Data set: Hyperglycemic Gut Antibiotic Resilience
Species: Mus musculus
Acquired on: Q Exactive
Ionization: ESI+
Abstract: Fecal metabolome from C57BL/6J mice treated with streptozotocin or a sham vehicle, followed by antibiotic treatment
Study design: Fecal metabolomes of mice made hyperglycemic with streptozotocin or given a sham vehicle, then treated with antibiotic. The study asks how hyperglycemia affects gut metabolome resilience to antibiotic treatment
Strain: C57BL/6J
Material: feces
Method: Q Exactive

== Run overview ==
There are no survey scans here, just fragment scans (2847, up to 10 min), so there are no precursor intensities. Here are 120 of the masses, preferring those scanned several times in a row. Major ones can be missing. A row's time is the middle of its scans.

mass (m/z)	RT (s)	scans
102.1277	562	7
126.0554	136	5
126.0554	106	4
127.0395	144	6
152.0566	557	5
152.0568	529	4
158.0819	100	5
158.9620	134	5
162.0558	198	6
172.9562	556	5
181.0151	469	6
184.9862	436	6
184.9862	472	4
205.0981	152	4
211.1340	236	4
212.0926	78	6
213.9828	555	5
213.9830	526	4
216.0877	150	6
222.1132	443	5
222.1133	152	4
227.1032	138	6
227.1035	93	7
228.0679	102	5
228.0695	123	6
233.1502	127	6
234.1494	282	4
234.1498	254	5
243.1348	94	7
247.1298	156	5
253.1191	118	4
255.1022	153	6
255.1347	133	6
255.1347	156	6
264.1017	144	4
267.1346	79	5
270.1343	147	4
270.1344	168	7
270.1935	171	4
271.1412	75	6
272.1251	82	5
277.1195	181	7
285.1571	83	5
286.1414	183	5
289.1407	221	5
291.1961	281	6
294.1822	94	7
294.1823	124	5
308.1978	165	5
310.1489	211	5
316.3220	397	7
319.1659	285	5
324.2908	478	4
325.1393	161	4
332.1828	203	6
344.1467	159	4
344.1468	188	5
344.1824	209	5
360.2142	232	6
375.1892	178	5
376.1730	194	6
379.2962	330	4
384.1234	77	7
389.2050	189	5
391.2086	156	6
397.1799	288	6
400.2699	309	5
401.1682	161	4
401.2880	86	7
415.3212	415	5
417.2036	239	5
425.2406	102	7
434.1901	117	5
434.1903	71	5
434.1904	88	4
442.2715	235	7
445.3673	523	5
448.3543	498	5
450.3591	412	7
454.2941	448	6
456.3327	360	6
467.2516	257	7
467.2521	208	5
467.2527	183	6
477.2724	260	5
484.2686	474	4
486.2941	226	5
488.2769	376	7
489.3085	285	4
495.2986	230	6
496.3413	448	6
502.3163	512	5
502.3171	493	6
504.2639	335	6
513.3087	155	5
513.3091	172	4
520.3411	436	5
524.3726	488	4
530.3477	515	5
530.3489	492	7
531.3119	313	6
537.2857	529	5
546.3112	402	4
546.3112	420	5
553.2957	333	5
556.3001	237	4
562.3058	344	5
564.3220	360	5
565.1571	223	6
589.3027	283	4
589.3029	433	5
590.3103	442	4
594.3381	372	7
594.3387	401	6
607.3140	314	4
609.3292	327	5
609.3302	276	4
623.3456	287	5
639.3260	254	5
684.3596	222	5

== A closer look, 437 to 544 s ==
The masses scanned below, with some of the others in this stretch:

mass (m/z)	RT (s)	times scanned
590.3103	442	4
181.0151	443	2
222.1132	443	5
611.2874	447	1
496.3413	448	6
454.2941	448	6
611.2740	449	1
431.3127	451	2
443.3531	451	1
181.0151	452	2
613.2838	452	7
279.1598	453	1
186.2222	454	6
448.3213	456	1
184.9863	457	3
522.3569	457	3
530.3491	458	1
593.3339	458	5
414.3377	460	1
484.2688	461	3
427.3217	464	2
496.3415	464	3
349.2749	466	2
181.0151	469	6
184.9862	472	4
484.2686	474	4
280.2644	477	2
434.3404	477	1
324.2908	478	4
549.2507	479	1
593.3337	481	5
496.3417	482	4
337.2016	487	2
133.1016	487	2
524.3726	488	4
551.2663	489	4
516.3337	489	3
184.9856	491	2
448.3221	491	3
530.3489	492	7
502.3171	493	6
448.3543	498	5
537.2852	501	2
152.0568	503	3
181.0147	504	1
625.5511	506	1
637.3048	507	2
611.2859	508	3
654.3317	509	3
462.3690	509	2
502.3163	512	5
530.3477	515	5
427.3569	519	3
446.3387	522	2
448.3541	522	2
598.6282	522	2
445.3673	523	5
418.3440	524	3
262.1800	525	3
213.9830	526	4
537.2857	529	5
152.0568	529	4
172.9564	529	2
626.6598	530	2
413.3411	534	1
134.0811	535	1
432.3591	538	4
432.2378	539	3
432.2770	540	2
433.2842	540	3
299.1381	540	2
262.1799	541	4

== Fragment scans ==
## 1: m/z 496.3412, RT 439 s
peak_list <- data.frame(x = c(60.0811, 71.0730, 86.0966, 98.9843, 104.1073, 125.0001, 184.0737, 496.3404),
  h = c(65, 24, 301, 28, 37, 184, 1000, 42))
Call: LPC 16:0, C24H50NO7P, [M+H]+; lysophosphatidylcholine by its class-specific fragments. Branching and the place of the chain on the backbone are not determined.

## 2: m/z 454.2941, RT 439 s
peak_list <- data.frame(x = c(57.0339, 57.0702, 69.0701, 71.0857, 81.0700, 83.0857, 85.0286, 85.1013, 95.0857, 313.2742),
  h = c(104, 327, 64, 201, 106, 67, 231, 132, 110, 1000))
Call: Peaks explained: 313.2742 C19H37O3+, 57.0702 C4H9+. [M+H]+ of LPE 16:0, C21H44NO7P (rule-based lipid annotation).

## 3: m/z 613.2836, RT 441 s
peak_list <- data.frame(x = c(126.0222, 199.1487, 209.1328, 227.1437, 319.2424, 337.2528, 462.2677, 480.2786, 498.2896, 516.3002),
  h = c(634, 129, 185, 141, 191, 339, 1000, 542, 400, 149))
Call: Tentatively 3-Sulfocholyltaurine, CC(CCC(=O)NCCS(=O)(=O)O)C1CCC2C3C(O)CC4CC(OS(=O)(=O)O)CCC4(C)C3CC(O)C12C or a related isomer (C26H45NO10S2, [M+NH4]+). Likely class: Steroids and steroid derivatives.
Structure candidates for C26H45NO10S2 [M+NH4]+, most likely first: 3-Sulfocholyltaurine, CC(CCC(=O)NCCS(=O)(=O)O)C1CCC2C3C(O)CC4CC(OS(=O)(=O)O)CCC4(C)C3CC(O)C12C: 26% | CC(CCC(=O)NCCS(=O)(=O)O)C1CCC2C3C(OS(=O)(=O)O)CC4CC(O)CCC4(C)C3CC(O)C12C: 16% | something else: 58%

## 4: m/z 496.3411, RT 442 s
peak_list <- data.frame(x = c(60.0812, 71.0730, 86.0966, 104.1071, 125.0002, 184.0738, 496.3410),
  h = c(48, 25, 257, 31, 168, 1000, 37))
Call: Assigned ions: 184.0738 C5H15NO4P+, 86.0966 C5H12N+. Level 3: LPC 16:0 | C24H50NO7P | [M+H]+.

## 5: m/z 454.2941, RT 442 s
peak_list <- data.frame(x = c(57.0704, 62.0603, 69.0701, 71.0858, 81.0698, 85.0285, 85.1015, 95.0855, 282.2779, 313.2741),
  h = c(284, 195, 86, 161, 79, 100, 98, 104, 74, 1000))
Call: LPE 16:0, C21H44NO7P, [M+H]+; lysophosphatidylethanolamine by its class-specific fragments.

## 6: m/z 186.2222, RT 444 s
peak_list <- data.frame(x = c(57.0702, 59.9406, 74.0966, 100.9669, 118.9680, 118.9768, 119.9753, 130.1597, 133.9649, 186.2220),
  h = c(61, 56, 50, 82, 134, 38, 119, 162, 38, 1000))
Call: Neutral losses: C4H8 to 130.1597. The ion is C12H28N+.

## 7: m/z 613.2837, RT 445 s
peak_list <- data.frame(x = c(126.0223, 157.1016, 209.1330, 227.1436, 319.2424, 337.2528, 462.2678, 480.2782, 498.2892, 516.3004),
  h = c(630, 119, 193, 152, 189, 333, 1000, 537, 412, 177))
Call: Tentatively 3-Sulfocholyltaurine, CC(CCC(=O)NCCS(=O)(=O)O)C1CCC2C3C(O)CC4CC(OS(=O)(=O)O)CCC4(C)C3CC(O)C12C or a related isomer (C26H45NO10S2, [M+NH4]+). Likely class: Steroids and steroid derivatives.
Structure candidates for C26H45NO10S2 [M+NH4]+, most likely first: 3-Sulfocholyltaurine, CC(CCC(=O)NCCS(=O)(=O)O)C1CCC2C3C(O)CC4CC(OS(=O)(=O)O)CCC4(C)C3CC(O)C12C: 26% | CC(CCC(=O)NCCS(=O)(=O)O)C1CCC2C3C(OS(=O)(=O)O)CC4CC(O)CCC4(C)C3CC(O)C12C: 16% | something else: 58%

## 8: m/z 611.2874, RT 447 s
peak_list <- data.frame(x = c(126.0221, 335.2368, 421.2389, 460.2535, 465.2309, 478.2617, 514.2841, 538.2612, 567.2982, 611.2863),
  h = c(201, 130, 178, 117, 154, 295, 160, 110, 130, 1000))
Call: Neutral losses: CO2 to 567.2982, C6H10O4 to 465.2309. Likely formula C33H40N4O6 ([M+Na]+, ion C33H40N4NaO6+). Likely class: Tetrapyrroles and derivatives. This ion alone may not settle the call.

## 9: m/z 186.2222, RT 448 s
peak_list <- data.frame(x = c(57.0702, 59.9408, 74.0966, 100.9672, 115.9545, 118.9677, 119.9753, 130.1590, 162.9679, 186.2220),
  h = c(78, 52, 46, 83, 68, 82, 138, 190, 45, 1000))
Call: Neutral losses: C4H8 to 130.1590. The ion is C12H28N+.

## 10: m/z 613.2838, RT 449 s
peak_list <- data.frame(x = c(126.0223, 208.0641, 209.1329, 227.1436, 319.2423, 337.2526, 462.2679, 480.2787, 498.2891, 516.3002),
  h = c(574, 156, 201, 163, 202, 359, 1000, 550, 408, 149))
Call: Tentatively 3-Sulfocholyltaurine, CC(CCC(=O)NCCS(=O)(=O)O)C1CCC2C3C(O)CC4CC(OS(=O)(=O)O)CCC4(C)C3CC(O)C12C or a related isomer (C26H45NO10S2, [M+NH4]+). Likely class: Steroids and steroid derivatives.
Structure candidates for C26H45NO10S2 [M+NH4]+, most likely first: 3-Sulfocholyltaurine, CC(CCC(=O)NCCS(=O)(=O)O)C1CCC2C3C(O)CC4CC(OS(=O)(=O)O)CCC4(C)C3CC(O)C12C: 26% | CC(CCC(=O)NCCS(=O)(=O)O)C1CCC2C3C(OS(=O)(=O)O)CC4CC(O)CCC4(C)C3CC(O)C12C: 16% | something else: 58%

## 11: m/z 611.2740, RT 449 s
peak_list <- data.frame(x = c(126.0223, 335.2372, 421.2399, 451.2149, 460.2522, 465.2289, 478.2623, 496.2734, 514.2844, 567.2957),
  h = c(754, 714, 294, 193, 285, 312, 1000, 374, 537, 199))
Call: No formula scored well. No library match.

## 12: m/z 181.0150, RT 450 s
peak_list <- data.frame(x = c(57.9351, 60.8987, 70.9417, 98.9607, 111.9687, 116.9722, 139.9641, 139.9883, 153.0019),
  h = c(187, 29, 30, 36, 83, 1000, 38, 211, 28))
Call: Likely inorganic or metal-containing ion.

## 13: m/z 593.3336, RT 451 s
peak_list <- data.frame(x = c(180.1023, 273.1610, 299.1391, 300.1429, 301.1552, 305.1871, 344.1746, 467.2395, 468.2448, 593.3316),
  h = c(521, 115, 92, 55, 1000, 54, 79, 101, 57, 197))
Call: Assigned ions: 344.1746 C22H22N3O+, 305.1871 C17H25N2O3+, 301.1552 C17H21N2O3+, 299.1391 C17H19N2O3+, 273.1610 C16H21N2O2+, 180.1023 C10H14NO2+. Likely formula C33H44N4O6 ([M+H]+, ion C33H45N4O6+). Likely class: Tetrapyrroles and derivatives.

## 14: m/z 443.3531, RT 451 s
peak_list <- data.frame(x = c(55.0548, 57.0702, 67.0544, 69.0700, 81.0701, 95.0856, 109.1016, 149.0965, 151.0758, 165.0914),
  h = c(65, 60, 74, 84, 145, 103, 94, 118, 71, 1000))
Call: Likely formula C29H46O3 ([M+H]+, ion C29H47O3+). Likely class: Prenol lipids.
Structure candidates for C29H46O3 [M+H]+, most likely first: CC(C)=CCCC(C)=CCCC(C)=CCCC(C)(O)CCc1c(C)c(O)c(C)c(C)c1O: 20% | CCC(C)=CCCC(C)=CCCC(C)=CCC(C)(O)CCc1c(C)c(O)c(C)c(C)c1O: 5% | something else: 75%

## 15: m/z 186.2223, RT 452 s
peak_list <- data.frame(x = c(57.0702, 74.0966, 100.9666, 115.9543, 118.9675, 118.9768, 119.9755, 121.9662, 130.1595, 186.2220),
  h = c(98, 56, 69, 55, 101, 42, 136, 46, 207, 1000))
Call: Neutral losses: C4H8 to 130.1595. The ion is C12H28N+.

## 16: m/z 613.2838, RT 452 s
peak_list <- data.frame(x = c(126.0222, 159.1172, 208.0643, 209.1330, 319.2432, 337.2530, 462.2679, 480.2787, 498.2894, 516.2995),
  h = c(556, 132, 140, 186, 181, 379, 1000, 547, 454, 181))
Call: Peaks explained: 462.2679 C22H40NO9+, 126.0222 C2H8NO3S+. Tentatively 3-Sulfocholyltaurine, CC(CCC(=O)NCCS(=O)(=O)O)C1CCC2C3C(O)CC4CC(OS(=O)(=O)O)CCC4(C)C3CC(O)C12C or a related isomer (C26H45NO10S2, [M+NH4]+). Likely class: Steroids and steroid derivatives.
Structure candidates for C26H45NO10S2 [M+NH4]+, most likely first: 3-Sulfocholyltaurine, CC(CCC(=O)NCCS(=O)(=O)O)C1CCC2C3C(O)CC4CC(OS(=O)(=O)O)CCC4(C)C3CC(O)C12C: 26% | CC(CCC(=O)NCCS(=O)(=O)O)C1CCC2C3C(OS(=O)(=O)O)CC4CC(O)CCC4(C)C3CC(O)C12C: 16% | something else: 58%

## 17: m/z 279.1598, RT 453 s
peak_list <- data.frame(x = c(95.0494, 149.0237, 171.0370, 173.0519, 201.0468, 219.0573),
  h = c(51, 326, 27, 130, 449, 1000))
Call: Fragments: 149.0237 C8H5O3+, 95.0494 C6H7O+. The ion is C16H23O4+.

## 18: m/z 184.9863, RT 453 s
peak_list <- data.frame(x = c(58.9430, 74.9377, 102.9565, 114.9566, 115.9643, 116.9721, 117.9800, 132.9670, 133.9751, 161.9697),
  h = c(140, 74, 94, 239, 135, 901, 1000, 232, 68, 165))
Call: Likely inorganic or metal-containing ion.

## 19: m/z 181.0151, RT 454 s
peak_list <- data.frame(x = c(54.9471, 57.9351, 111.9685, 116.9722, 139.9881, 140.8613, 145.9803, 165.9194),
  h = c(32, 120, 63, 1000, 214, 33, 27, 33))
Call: Likely inorganic or metal-containing ion.

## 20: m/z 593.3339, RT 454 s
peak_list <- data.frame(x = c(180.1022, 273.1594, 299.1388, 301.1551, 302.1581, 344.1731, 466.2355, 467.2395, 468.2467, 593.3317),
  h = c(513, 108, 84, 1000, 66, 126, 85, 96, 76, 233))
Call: Likely formula C33H44N4O6 ([M+H]+, ion C33H45N4O6+). Likely class: Tetrapyrroles and derivatives.

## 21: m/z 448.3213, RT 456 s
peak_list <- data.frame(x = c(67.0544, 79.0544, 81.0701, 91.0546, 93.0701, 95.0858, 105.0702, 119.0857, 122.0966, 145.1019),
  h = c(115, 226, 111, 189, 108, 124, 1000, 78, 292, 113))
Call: Likely formula C30H41NO2 ([M+H]+, ion C30H42NO2+). Likely class: Fatty Acyls.

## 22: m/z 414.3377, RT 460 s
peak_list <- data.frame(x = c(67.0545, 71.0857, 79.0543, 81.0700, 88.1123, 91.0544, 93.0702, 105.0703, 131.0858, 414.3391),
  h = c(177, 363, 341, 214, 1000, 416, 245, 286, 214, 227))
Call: Assigned product ions: 91.0544 C7H7+, 88.1123 C5H14N+, 79.0543 C6H7+, 71.0857 C5H11+. Likely formula C27H43NO2 ([M+H]+, ion C27H44NO2+).

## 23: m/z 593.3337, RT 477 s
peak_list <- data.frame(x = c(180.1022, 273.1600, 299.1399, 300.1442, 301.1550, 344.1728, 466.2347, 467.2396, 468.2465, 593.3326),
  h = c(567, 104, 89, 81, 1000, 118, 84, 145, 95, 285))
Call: Likely formula C33H44N4O6 ([M+H]+, ion C33H45N4O6+). Likely class: Tetrapyrroles and derivatives.

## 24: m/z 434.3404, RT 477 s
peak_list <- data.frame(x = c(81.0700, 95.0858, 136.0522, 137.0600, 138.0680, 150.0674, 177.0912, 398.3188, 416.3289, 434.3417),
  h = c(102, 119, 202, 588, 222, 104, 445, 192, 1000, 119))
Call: Neutral losses: H2O to 416.3289, 2 H2O to 398.3188. Ranked ion formulas (unconfirmed): C25H44N3O3+, score 0.66. If right, neutral C25H43N3O3, [M+H]+. Assuming C25H44N3O3+: assigned product ions: 416.3289 C25H42N3O2+, 137.0600 C8H9O2+. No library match.

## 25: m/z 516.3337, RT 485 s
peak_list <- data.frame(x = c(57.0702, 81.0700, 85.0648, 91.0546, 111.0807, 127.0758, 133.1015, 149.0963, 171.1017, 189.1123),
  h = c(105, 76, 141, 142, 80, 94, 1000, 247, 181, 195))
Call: Fragments: 189.1123 C9H17O4+, 171.1017 C9H15O3+, 149.0963 C10H13O+, 133.1015 C10H13+. Likely formula C30H42O6 ([M+NH4]+, ion C30H46NO6+).

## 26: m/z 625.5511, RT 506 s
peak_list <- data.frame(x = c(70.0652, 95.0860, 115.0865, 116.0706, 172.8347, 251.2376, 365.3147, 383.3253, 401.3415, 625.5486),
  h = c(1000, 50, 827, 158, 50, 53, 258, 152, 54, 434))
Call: Likely formula C37H72N2O5 ([M+H]+, ion C37H73N2O5+). Likely class: Carboxylic acids and derivatives. This scan alone may not settle the call.
Structure candidates for C37H72N2O5 [M+H]+, most likely first: Ornithine-containing lipid, CC(C)CCCCCCCCCCCC(=O)OC(CCCCCCCCCCCC(C)C)CC(=O)NC(CCCN)C(=O)O: 10% | 5-amino-2-(9-decanoyloxydocosanoylamino)pentanoic acid, CCCCCCCCCCCCCC(CCCCCCCC(=O)NC(CCCN)C(=O)O)OC(=O)CCCCCCCCC: 3% | CCCCCCCCCCCCCCCC(=O)OC(CCCCCCCC)CCCCCCC(=O)NC(CCCN)C(=O)O: 3% | something else: 84%

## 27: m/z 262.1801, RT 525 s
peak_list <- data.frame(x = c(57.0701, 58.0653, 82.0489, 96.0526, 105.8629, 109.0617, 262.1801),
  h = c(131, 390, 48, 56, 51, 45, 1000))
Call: Best ion formula, uncertain: C16H24NO2+.
Structure candidates for C16H25NO3 [M+H-H2O]+, most likely first: Axomadol, COc1cccc(C2(O)CC(O)CCC2CN(C)C)c1: 29% | something else: 71%

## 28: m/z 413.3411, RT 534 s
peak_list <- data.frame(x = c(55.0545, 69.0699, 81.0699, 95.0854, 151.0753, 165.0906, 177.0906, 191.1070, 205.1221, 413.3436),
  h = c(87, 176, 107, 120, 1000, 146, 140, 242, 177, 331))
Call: Tentatively CC(C)=CCCC(C)CCCC(C)=CCCC1(C)CCc2cc(O)c(C)c(C)c2O1 or a related isomer (C28H44O2, [M+H]+). Likely class: Prenol lipids.
Structure candidates for C28H44O2 [M+H]+, most likely first: CC(C)=CCCC(C)CCCC(C)=CCCC1(C)CCc2cc(O)c(C)c(C)c2O1: 37% | CC(=CCCC1(C)CCc2c(C)c(O)cc(C)c2O1)CCC=C(C)CCCC(C)C: 20% | C=CC(C(C)CCC=C(C)CCCC(C)C)C1(C)CCc2c(C)c(O)cc(C)c2O1: 3% | something else: 40%

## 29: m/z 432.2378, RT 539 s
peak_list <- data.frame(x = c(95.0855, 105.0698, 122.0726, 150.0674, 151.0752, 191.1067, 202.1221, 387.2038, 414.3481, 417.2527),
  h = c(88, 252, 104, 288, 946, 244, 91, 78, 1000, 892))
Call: Best ion formula, uncertain: C24H34NO6+. This scan alone may not settle the call.

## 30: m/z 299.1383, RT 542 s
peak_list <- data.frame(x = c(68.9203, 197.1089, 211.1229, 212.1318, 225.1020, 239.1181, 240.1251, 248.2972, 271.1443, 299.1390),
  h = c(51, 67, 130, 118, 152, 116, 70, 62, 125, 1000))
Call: Neutral losses: CO to 271.1443, C2H4O2 to 239.1181. Likely formula C17H18N2O3 ([M+H]+, ion C17H19N2O3+).

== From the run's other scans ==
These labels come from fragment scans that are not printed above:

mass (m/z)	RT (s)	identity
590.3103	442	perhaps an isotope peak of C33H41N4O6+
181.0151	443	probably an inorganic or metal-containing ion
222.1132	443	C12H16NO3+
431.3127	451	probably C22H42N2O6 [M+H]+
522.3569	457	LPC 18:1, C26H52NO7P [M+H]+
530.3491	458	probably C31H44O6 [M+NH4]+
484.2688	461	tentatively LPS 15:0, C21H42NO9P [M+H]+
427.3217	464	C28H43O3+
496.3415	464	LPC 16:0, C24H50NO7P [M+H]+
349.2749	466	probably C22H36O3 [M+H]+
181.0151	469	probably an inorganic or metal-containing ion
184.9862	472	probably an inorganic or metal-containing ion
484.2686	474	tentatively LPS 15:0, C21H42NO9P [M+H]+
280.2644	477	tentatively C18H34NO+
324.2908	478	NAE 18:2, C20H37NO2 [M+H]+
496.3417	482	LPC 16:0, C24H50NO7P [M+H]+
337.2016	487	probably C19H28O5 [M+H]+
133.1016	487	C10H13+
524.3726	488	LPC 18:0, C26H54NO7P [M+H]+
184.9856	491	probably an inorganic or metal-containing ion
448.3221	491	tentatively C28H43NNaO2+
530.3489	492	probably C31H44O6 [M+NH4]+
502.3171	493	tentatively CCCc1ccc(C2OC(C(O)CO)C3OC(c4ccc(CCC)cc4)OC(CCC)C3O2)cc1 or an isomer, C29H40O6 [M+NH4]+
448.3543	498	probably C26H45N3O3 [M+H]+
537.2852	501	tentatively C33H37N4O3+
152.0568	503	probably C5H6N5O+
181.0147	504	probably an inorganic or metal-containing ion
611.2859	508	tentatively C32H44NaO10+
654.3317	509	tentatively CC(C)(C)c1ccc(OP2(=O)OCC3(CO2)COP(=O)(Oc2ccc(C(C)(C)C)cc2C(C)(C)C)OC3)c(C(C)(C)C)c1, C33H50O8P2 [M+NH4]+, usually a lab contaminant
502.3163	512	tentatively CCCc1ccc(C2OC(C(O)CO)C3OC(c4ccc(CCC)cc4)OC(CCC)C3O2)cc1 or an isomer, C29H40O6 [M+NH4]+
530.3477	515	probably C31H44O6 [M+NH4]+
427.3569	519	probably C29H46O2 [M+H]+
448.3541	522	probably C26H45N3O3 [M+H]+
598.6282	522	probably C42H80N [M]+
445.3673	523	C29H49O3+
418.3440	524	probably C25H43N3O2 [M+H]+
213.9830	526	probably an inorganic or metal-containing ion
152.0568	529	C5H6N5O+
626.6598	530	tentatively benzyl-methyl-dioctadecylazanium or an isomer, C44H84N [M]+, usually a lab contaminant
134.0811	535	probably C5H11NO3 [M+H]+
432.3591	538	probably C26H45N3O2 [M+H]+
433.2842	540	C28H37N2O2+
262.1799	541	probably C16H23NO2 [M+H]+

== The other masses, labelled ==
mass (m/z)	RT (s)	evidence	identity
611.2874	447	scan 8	probably C33H40N4O6 [M+Na]+
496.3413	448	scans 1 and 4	LPC 16:0, C24H50NO7P [M+H]+
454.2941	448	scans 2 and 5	LPE 16:0, C21H44NO7P [M+H]+
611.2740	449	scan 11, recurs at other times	unassigned (perhaps background, or a peak's tail)
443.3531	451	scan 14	probably C29H46O3 [M+H]+
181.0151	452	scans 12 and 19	probably an inorganic or metal-containing ion
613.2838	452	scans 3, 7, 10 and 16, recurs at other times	tentatively 3-Sulfocholyltaurine or an isomer, C26H45NO10S2 [M+NH4]+ (perhaps background, or a peak's tail)
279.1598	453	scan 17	probably C16H23O4+
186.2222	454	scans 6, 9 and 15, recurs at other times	probably C12H28N+ (perhaps background, or a peak's tail)
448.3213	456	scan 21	probably C30H41NO2 [M+H]+
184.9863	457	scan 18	probably an inorganic or metal-containing ion
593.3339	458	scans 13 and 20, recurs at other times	probably C33H44N4O6 [M+H]+ (perhaps background, or a peak's tail)
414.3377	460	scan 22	probably C27H43NO2 [M+H]+
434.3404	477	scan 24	unassigned
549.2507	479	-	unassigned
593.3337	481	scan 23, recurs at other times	probably C33H44N4O6 [M+H]+ (perhaps background, or a peak's tail)
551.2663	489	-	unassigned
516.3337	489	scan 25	probably C30H42O6 [M+NH4]+
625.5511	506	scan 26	probably C37H72N2O5 [M+H]+
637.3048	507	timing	probably [M+H]+ of the molecule that gives 654.3317 (C33H50O8P2), usually a lab contaminant
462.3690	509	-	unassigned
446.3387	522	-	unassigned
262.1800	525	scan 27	tentatively C16H24NO2+
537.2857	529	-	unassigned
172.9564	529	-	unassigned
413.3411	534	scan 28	tentatively CC(C)=CCCC(C)CCCC(C)=CCCC1(C)CCc2cc(O)c(C)c(C)c2O1 or an isomer, C28H44O2 [M+H]+
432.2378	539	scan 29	tentatively C24H34NO6+
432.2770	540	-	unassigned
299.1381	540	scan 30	probably C17H18N2O3 [M+H]+

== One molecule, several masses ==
- At 509 s, 2 masses probably come from one molecule, tentatively CC(C)(C)c1ccc(OP2(=O)OCC3(CO2)COP(=O)(Oc2ccc(C(C)(C)C)cc2C(C)(C)C)OC3)c(C(C)(C)C)c1 (C33H50O8P2), usually a lab contaminant: 654.3317 [M+NH4]+ and 637.3048 [M+H]+.